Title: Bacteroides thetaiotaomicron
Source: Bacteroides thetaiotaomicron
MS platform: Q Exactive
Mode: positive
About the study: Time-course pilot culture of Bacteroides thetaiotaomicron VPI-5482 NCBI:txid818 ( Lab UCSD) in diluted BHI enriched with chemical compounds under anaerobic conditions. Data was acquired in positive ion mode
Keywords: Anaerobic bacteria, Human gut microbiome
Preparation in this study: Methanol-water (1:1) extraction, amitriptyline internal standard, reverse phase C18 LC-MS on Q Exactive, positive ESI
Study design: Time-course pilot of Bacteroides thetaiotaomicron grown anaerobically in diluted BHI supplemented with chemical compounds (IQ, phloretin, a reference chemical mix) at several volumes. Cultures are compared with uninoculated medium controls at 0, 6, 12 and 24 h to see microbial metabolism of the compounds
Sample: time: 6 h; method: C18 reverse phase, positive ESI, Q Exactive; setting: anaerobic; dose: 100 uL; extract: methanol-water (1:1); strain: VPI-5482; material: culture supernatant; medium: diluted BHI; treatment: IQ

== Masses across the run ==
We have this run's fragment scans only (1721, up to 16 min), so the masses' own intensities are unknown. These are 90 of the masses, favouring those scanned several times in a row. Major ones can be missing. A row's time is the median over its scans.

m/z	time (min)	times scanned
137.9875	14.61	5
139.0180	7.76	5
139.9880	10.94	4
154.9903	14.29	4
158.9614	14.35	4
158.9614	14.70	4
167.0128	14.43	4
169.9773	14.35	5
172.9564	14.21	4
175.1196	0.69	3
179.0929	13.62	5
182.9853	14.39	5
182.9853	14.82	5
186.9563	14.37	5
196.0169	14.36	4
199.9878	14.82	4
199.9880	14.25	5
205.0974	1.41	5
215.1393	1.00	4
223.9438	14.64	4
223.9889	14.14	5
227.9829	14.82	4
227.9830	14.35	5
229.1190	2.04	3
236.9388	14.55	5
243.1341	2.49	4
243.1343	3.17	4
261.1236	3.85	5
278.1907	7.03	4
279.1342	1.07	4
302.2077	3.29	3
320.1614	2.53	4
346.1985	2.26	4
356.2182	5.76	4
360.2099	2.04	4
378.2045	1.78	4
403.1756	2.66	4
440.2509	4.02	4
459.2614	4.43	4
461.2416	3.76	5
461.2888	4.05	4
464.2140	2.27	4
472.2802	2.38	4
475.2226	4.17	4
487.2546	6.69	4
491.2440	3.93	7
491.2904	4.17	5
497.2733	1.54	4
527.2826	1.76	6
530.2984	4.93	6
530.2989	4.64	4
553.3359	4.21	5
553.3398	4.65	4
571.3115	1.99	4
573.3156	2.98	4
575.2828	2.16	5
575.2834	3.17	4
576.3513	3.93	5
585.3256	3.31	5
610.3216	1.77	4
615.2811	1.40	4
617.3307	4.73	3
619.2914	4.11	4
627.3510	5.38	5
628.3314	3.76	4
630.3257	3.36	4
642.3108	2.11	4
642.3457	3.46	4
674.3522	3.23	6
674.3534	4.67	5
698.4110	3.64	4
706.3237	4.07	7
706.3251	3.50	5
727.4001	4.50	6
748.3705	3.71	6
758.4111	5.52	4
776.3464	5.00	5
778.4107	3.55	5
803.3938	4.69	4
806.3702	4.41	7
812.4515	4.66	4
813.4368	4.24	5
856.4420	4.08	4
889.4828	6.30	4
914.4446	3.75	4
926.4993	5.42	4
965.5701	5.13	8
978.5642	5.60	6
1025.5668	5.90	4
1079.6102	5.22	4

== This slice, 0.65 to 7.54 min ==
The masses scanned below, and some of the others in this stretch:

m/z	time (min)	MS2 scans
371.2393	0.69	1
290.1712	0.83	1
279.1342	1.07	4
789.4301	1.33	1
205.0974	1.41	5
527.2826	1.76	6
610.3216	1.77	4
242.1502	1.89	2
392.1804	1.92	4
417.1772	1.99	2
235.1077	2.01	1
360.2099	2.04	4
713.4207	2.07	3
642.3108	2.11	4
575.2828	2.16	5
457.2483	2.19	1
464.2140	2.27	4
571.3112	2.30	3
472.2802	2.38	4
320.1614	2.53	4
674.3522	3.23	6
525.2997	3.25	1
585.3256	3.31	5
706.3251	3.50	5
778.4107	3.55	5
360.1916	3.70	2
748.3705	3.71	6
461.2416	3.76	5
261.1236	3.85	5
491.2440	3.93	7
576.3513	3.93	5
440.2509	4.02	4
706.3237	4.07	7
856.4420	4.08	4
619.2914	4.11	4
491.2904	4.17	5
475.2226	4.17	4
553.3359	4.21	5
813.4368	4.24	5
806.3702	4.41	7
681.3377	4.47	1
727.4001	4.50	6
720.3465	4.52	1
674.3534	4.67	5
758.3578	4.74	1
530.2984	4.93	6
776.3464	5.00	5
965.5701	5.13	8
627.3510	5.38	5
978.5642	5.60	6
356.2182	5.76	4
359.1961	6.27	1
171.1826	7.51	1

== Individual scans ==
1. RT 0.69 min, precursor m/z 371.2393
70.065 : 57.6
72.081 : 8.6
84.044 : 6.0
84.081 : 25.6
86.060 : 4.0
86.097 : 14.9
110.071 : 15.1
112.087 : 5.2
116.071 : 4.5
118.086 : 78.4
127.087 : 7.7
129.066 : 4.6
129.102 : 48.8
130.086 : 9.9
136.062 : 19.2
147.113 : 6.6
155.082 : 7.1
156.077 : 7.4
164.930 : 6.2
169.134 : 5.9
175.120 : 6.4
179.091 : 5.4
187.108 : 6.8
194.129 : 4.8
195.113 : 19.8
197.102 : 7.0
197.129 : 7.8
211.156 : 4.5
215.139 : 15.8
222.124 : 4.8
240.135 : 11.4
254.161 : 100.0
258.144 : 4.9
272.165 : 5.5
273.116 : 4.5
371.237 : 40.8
Fragments with one fitting formula: 169.134 C9H17N2O+, 156.077 C6H10N3O2+, 155.082 C7H11N2O2+, 147.113 C6H15N2O2+, 136.062 C5H6N5+, 130.086 C6H12NO2+, 129.102 C6H13N2O+, 127.087 C6H11N2O+, 118.086 C5H12NO2+, 112.087 C5H10N3+, 110.071 C5H8N3+, 86.097 C5H12N+, 84.081 C5H10N+, 84.044 C4H6NO+, 72.081 C4H10N+, 70.065 C4H8N+. Commonly read as 136.062 (protonated adenine), 110.071 (histidine immonium), 84.081 (lysine or pipecolate immonium), though other structures fit. Formula: undetermined. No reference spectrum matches.

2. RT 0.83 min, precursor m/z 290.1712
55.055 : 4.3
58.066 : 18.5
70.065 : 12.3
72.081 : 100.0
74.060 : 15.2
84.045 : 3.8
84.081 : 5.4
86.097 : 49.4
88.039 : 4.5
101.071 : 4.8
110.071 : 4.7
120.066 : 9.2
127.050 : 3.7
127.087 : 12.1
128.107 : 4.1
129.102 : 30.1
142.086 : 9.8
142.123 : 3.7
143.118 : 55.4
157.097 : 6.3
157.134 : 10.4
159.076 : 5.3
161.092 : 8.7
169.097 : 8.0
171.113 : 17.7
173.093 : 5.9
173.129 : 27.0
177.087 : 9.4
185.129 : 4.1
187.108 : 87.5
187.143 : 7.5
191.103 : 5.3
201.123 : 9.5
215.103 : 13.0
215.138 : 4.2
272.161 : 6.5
[M+H]+ of C12H23N3O5; a weak lead is Val-Ala-Thr, CC(NC(=O)C(N)C(C)C)C(=O)NC(C(=O)O)C(C)O or something close to it.
Peak formulas, by exact mass:
272.161: C12H22N3O4+ loss of H2O
215.103: C9H15N2O4+ loss of C3H9NO
201.123: C9H17N2O3+ loss of C3H7NO2
191.103: C7H15N2O4+ loss of C5H9NO
187.108: C8H15N2O3+
185.129: C9H17N2O2+
177.087: C6H13N2O4+
173.129: C8H17N2O2+
173.093: C7H13N2O3+
171.113: C8H15N2O2+
169.097: C8H13N2O2+
161.092: C6H13N2O3+
159.076: C6H11N2O3+
157.134: C8H17N2O+
157.097: C7H13N2O2+
143.118: C7H15N2O+
142.086: C7H12NO2+
129.102: C6H13N2O+
128.107: C7H14NO+
127.087: C6H11N2O+
120.066: C4H10NO3+
110.071: C5H8N3+
101.071: C4H9N2O+
88.039: C3H6NO2+
86.097: C5H12N+
84.081: C5H10N+
74.060: C3H8NO+
72.081: C4H10N+
70.065: C4H8N+
58.066: C3H8N+
55.055: C4H7+

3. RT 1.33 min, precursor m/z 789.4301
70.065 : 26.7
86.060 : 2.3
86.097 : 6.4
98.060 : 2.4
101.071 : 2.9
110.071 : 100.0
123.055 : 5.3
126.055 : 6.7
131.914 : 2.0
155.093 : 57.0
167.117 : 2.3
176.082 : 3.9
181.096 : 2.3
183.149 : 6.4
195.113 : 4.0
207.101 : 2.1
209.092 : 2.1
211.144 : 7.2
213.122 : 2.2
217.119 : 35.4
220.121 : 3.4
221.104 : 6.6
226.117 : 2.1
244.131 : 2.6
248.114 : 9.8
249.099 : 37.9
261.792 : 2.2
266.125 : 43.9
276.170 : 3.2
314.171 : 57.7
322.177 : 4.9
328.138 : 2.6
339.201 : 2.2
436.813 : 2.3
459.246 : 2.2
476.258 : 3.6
Tentative composition C36H57N10O10+.
Peak formulas, by exact mass:
314.171: C14H24N3O5+
266.125: C11H16N5O3+
249.099: C11H13N4O3+
248.114: C11H14N5O2+
221.104: C10H13N4O2+
217.119: C9H17N2O4+
211.144: C11H19N2O2+
183.149: C10H19N2O+
155.093: C6H11N4O+
126.055: C6H8NO2+
123.055: C6H7N2O+
110.071: C5H8N3+
86.097: C5H12N+
70.065: C4H8N+
Ranked candidates for C36H56N10O10 [M+H]+:
0.08 CC(C)CC(NC(=O)C1CCCN1C(=O)C(CCC(N)=O)NC(=O)C(N)Cc1cnc[nH]1)C(=O)N1CCCC1C(=O)N1CCCC1C(=O)NC(C(=O)O)C(C)O (in silico)
0.03 CCC(C)C(NC(=O)C1CCCN1C(=O)C(CCC(N)=O)NC(=O)C(N)Cc1cnc[nH]1)C(=O)N1CCCC1C(=O)N1CCCC1C(=O)NC(C(=O)O)C(C)O (in silico)
0.89 none of these

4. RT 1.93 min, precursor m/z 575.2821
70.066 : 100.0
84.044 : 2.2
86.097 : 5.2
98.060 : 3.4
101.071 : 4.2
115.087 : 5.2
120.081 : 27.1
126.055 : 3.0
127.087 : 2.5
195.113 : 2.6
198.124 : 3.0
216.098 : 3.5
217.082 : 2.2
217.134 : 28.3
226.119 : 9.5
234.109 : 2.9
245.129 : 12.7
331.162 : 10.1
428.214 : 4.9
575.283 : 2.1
[M+H]+ of C27H38N6O8; probably NC(=O)CCC(NC(=O)C1CCCN1C(=O)C1CCCN1C(=O)C(N)Cc1ccccc1)C(=O)NC(CO)C(=O)O or a near isomer.
Peak formulas, by exact mass:
575.283: precursor
428.214: C18H30N5O7+
331.162: C13H23N4O6+
245.129: C14H17N2O2+
226.119: C10H16N3O3+
217.134: C13H17N2O+
120.081: C8H10N+
115.087: C5H11N2O+
101.071: C4H9N2O+
86.097: C5H12N+
70.066: C4H8N+

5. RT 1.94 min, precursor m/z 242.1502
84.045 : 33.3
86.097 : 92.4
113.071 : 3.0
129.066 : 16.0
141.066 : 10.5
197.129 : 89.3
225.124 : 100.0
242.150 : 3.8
[M+H]+ of C11H19N3O3; a weak lead is CC(C)CC1NC(=O)C(CCC(N)=O)NC1=O or something close to it. Class: Carboxylic acids and derivatives.
Peak formulas, by exact mass:
242.150: precursor
225.124: C11H17N2O3+ loss of NH3
197.129: C10H17N2O2+ loss of CH3NO
141.066: C6H9N2O2+
129.066: C5H9N2O2+
86.097: C5H12N+
84.045: C4H6NO+

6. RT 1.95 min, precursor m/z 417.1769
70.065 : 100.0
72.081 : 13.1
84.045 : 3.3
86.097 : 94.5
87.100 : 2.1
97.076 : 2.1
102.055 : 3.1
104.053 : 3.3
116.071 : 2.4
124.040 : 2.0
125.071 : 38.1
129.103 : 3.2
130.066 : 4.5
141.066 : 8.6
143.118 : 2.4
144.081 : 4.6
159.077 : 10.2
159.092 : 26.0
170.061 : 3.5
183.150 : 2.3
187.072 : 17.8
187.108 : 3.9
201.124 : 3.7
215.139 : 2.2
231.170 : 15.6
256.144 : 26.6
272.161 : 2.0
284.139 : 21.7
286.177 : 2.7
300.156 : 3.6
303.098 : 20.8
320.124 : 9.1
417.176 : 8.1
[M+H]+ of C20H24N4O6; probably O=C(O)CC(NC(=O)C(Cc1c[nH]c2ccccc12)NC(=O)C1CCCN1)C(=O)O or a near isomer. Class: Peptidomimetics.
Peak formulas, by exact mass:
417.176: precursor
320.124: C15H18N3O5+ loss of C5H7NO
303.098: C15H15N2O5+
284.139: C16H18N3O2+
256.144: C15H18N3O+
187.072: C7H11N2O4+
159.092: C10H11N2+
159.077: C6H11N2O3+
144.081: C10H10N+
141.066: C6H9N2O2+
130.066: C9H8N+
125.071: C6H9N2O+
86.097: C5H12N+
72.081: C4H10N+
70.065: C4H8N+

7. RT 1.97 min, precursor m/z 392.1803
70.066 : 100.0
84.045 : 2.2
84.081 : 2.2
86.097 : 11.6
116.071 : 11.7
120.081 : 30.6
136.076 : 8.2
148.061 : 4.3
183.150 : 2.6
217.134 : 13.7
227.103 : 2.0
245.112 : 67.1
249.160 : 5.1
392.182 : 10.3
C19H26N3O6+; most likely C19H25N3O6 as [M+H]+. No structure assigned.
Peak formulas, by exact mass:
392.182: precursor
249.160: C14H21N2O2+
245.112: C10H17N2O5+
217.134: C13H17N2O+
148.061: C5H10NO4+
136.076: C8H10NO+
120.081: C8H10N+
116.071: C5H10NO2+
86.097: C5H12N+
70.066: C4H8N+
Ranked candidates for C19H25N3O6 [M+H]+:
0.09 Pro-Phe-Glu, O=C(O)CCC(NC(=O)C(Cc1ccccc1)NC(=O)C1CCCN1)C(=O)O
0.09 Pro-Glu-Phe, O=C(O)CCC(NC(=O)C1CCCN1)C(=O)NC(Cc1ccccc1)C(=O)O
0.03 COC(=O)C(CC(=O)O)NC(=O)C1CCCN1C(=O)C(N)Cc1ccccc1 (in silico)
0.79 none of these

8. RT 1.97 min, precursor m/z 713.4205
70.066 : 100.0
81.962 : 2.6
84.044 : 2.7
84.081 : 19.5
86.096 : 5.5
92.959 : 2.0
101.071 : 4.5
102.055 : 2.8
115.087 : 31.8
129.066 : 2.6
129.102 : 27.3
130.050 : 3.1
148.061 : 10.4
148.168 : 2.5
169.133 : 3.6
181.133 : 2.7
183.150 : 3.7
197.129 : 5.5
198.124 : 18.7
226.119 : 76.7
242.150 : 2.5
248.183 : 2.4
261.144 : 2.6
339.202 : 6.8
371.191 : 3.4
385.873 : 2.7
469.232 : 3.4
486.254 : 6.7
C32H57N8O10+; most likely C32H56N8O10 as [M+H]+. No structure assigned.
Peak formulas, by exact mass:
486.254: C16H36N7O10+
226.119: C10H16N3O3+
198.124: C9H16N3O2+
197.129: C10H17N2O2+
148.061: C5H10NO4+
129.102: C6H13N2O+
115.087: C5H11N2O+
101.071: C4H9N2O+
86.096: C5H12N+
84.081: C5H10N+
70.066: C4H8N+

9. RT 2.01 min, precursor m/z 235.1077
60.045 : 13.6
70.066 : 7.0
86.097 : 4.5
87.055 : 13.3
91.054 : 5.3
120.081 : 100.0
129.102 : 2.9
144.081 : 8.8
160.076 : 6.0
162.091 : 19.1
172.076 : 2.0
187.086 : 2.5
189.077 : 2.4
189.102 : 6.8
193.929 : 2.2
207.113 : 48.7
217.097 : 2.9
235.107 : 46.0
[M+H]+ of C12H14N2O3; a weak lead is CYCLO(-PHE-SER), O=C1NC(Cc2ccccc2)C(=O)NC1CO or something close to it. Class: Carboxylic acids and derivatives.
Peak formulas, by exact mass:
235.107: precursor
207.113: C11H15N2O2+ loss of CO
189.102: C11H13N2O+ loss of CH2O2
162.091: C10H12NO+ loss of C2H3NO2
160.076: C10H10NO+ loss of C2H5NO2
144.081: C10H10N+ loss of C2H5NO3
120.081: C8H10N+
91.054: C7H7+
87.055: C3H7N2O+
70.066: C4H8N+
60.045: C2H6NO+

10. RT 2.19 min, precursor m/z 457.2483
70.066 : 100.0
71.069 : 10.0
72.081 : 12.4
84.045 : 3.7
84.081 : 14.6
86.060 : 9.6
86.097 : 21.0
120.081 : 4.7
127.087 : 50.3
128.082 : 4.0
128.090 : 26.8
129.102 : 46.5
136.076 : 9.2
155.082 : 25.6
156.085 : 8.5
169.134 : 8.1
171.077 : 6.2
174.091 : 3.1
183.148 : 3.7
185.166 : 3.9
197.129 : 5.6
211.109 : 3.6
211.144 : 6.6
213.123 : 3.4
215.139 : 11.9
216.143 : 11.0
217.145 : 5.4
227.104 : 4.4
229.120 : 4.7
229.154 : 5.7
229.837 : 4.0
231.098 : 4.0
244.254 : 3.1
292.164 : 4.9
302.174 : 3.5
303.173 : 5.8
C20H34N5O7+; most likely C20H33N5O7 as [M+H]+. No structure assigned. What was isolated is the M+1 isotope of that ion.

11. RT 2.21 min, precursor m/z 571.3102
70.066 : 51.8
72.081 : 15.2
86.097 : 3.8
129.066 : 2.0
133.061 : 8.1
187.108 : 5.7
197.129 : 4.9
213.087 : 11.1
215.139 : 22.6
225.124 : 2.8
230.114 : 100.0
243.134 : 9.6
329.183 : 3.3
Fragments with one fitting formula: 72.081 C4H10N+, 70.066 C4H8N+. Commonly read as 70.066 (proline immonium), though other structures fit. Formula: undetermined. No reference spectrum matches.

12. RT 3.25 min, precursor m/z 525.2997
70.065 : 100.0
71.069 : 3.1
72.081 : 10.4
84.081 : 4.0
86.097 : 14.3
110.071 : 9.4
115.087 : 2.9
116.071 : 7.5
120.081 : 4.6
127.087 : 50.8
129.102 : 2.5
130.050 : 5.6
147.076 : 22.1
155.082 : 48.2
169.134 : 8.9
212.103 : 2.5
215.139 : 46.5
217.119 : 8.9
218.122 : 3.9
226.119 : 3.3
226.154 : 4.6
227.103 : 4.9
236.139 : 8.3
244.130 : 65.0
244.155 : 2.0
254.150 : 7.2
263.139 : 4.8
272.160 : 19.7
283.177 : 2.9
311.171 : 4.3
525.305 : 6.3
Fragments with one fitting formula: 169.134 C9H17N2O+, 155.082 C7H11N2O2+, 147.076 C5H11N2O3+, 130.050 C5H8NO3+, 127.087 C6H11N2O+, 116.071 C5H10NO2+, 110.071 C5H8N3+, 86.097 C5H12N+, 72.081 C4H10N+, 70.065 C4H8N+. Commonly read as 70.065 (proline immonium), though other structures fit. Formula: undetermined. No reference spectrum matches.

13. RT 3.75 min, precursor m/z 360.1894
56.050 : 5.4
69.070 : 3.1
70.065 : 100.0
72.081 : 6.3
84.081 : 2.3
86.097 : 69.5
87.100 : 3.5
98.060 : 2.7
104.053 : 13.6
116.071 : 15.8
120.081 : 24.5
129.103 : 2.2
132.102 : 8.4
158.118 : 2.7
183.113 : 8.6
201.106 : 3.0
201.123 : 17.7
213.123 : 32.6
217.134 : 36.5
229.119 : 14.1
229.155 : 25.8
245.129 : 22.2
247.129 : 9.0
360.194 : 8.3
Fragments with one fitting formula: 132.102 C6H14NO2+, 120.081 C8H10N+, 116.071 C5H10NO2+, 86.097 C5H12N+, 72.081 C4H10N+, 70.065 C4H8N+, 56.050 C3H6N+. Commonly read as 120.081 (phenylalanine immonium), 86.097 (leucine or isoleucine immonium), 70.065 (proline immonium), though other structures fit. Formula: undetermined. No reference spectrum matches.

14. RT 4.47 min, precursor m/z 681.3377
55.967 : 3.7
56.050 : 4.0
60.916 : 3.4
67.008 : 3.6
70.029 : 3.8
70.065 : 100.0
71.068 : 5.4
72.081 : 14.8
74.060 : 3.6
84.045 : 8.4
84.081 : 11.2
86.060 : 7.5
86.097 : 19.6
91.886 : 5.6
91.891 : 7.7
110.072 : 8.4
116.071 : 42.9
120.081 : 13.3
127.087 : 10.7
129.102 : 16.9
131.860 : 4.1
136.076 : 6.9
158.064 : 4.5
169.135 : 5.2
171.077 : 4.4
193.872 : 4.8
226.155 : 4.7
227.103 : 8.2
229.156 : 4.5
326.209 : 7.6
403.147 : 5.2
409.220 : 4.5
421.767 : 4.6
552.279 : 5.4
Fragments with one fitting formula: 136.076 C8H10NO+, 129.102 C6H13N2O+, 127.087 C6H11N2O+, 120.081 C8H10N+, 116.071 C5H10NO2+, 110.072 C5H8N3+, 86.097 C5H12N+, 86.060 C4H8NO+, 84.081 C5H10N+, 84.045 C4H6NO+, 72.081 C4H10N+, 70.065 C4H8N+. Commonly read as 86.097 (leucine or isoleucine immonium), 70.065 (proline immonium), though other structures fit. Formula: undetermined. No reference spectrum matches.

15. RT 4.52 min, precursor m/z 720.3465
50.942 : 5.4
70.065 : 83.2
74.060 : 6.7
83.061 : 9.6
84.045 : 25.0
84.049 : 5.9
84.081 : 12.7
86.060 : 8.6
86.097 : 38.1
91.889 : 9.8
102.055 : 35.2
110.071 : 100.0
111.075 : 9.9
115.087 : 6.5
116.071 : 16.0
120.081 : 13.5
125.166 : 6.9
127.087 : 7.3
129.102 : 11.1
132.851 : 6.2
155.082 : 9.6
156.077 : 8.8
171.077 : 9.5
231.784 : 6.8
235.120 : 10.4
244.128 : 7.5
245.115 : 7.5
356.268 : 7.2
Fragments with one fitting formula: 171.077 C7H11N2O3+, 156.077 C6H10N3O2+, 155.082 C7H11N2O2+, 129.102 C6H13N2O+, 127.087 C6H11N2O+, 116.071 C5H10NO2+, 115.087 C5H11N2O+, 110.071 C5H8N3+, 102.055 C4H8NO2+, 86.097 C5H12N+, 86.060 C4H8NO+, 84.081 C5H10N+, 84.045 C4H6NO+, 83.061 C4H7N2+, 74.060 C3H8NO+, 70.065 C4H8N+. Commonly read as 110.071 (histidine immonium), 86.097 (leucine or isoleucine immonium), 84.045 (glutamate or glutamine fragment), though other structures fit. Formula: undetermined. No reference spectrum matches.

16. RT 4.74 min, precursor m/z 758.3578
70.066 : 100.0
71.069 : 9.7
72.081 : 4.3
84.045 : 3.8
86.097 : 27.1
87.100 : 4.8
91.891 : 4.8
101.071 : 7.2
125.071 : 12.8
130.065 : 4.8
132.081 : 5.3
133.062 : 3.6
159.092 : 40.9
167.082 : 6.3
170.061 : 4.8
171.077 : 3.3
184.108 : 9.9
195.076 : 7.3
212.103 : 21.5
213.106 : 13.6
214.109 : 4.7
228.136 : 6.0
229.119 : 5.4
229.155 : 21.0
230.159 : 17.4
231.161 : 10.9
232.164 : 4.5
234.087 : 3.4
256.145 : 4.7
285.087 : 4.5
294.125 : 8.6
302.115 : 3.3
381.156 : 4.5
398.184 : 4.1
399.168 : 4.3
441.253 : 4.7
Fragments with one fitting formula: 167.082 C8H11N2O2+, 159.092 C10H11N2+, 132.081 C9H10N+, 125.071 C6H9N2O+, 101.071 C4H9N2O+, 86.097 C5H12N+, 70.066 C4H8N+. Commonly read as 159.092 (tryptophan immonium), 86.097 (leucine or isoleucine immonium), 70.066 (proline immonium), though other structures fit. Formula: undetermined. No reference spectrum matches.

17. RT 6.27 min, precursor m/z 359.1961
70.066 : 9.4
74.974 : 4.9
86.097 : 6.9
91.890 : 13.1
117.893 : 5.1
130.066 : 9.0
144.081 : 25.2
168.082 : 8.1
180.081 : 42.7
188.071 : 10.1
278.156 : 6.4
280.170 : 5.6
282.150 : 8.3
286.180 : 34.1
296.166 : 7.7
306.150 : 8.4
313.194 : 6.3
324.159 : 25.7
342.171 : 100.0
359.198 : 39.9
C20H27N2O4+; most likely C20H26N2O4 as [M+H]+. No structure assigned.
Peak formulas, by exact mass:
359.198: precursor
342.171: C20H24NO4+ loss of NH3
324.159: C20H22NO3+ loss of H2O + NH3
286.180: C18H24NO2+ loss of C2H3NO2
282.150: C18H20NO2+ loss of C2H7NO2
280.170: C19H22NO+ loss of CH5NO3
188.071: C11H10NO2+
180.081: C13H10N+
168.082: C12H10N+
144.081: C10H10N+
130.066: C9H8N+
86.097: C5H12N+
70.066: C4H8N+
Ranked candidates for C20H26N2O4 [M+H]+:
0.15 O=C(O)CCCCCCCC1NC(C(=O)O)Cc2c1[nH]c1ccccc21 (in silico)
0.85 none of these

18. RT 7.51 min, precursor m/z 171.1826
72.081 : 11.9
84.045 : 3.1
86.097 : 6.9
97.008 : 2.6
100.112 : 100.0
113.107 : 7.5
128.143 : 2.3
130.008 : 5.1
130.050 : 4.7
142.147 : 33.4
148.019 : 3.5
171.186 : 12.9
Formula: undetermined. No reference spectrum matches.

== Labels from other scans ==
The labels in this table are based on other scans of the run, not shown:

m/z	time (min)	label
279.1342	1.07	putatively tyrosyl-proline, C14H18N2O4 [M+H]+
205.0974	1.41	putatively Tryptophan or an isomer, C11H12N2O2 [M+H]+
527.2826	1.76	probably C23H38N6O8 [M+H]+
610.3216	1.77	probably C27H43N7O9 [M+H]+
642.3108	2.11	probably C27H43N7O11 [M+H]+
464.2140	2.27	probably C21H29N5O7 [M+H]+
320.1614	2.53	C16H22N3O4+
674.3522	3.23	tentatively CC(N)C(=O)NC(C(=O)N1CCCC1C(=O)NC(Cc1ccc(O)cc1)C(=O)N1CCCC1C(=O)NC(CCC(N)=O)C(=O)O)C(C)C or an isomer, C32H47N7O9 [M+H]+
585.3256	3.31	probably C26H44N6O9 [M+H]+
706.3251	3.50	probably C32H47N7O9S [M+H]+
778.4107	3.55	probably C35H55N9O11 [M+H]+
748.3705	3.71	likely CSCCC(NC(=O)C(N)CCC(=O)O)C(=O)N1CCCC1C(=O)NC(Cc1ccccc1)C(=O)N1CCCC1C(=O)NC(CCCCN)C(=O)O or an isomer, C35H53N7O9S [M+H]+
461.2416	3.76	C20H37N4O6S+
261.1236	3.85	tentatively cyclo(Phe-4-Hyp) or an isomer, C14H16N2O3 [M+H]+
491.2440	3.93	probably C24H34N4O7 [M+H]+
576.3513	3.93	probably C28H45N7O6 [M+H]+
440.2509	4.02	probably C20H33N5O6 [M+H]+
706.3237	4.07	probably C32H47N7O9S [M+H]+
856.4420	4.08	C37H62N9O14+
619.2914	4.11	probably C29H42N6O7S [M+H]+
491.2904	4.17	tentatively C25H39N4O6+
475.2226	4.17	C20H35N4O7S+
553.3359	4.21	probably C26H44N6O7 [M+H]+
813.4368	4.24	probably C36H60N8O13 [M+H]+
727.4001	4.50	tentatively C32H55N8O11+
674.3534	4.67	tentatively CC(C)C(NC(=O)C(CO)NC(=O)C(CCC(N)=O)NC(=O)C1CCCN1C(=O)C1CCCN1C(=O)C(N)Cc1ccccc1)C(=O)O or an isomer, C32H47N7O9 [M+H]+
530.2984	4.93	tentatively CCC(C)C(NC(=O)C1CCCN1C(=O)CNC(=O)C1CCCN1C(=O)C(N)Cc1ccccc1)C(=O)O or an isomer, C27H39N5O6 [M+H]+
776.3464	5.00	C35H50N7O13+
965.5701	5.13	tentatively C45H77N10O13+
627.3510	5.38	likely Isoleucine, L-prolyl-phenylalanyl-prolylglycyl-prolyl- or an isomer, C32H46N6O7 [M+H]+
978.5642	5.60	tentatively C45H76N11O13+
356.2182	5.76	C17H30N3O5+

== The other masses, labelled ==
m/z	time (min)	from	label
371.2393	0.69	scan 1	unknown
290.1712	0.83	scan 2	tentatively Val-Ala-Thr or an isomer, C12H23N3O5 [M+H]+
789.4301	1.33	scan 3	tentatively C36H57N10O10+
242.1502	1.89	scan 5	tentatively CC(C)CC1NC(=O)C(CCC(N)=O)NC1=O or an isomer, C11H19N3O3 [M+H]+
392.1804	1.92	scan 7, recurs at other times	probably C19H25N3O6 [M+H]+ (perhaps background, or a peak's tail)
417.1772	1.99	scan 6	likely O=C(O)CC(NC(=O)C(Cc1c[nH]c2ccccc12)NC(=O)C1CCCN1)C(=O)O or an isomer, C20H24N4O6 [M+H]+
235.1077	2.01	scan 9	tentatively CYCLO(-PHE-SER) or an isomer, C12H14N2O3 [M+H]+
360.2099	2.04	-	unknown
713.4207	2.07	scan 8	probably C32H56N8O10 [M+H]+
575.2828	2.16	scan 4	likely NC(=O)CCC(NC(=O)C1CCCN1C(=O)C1CCCN1C(=O)C(N)Cc1ccccc1)C(=O)NC(CO)C(=O)O or an isomer, C27H38N6O8 [M+H]+
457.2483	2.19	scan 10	perhaps an isotope peak of C20H34N5O7+
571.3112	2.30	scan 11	unknown
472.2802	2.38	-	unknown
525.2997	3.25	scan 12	unknown
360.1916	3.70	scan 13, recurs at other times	unknown (perhaps background, or a peak's tail)
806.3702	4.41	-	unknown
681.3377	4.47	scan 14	unknown
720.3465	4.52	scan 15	unknown
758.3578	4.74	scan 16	unknown
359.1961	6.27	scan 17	probably C20H26N2O4 [M+H]+
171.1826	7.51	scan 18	unknown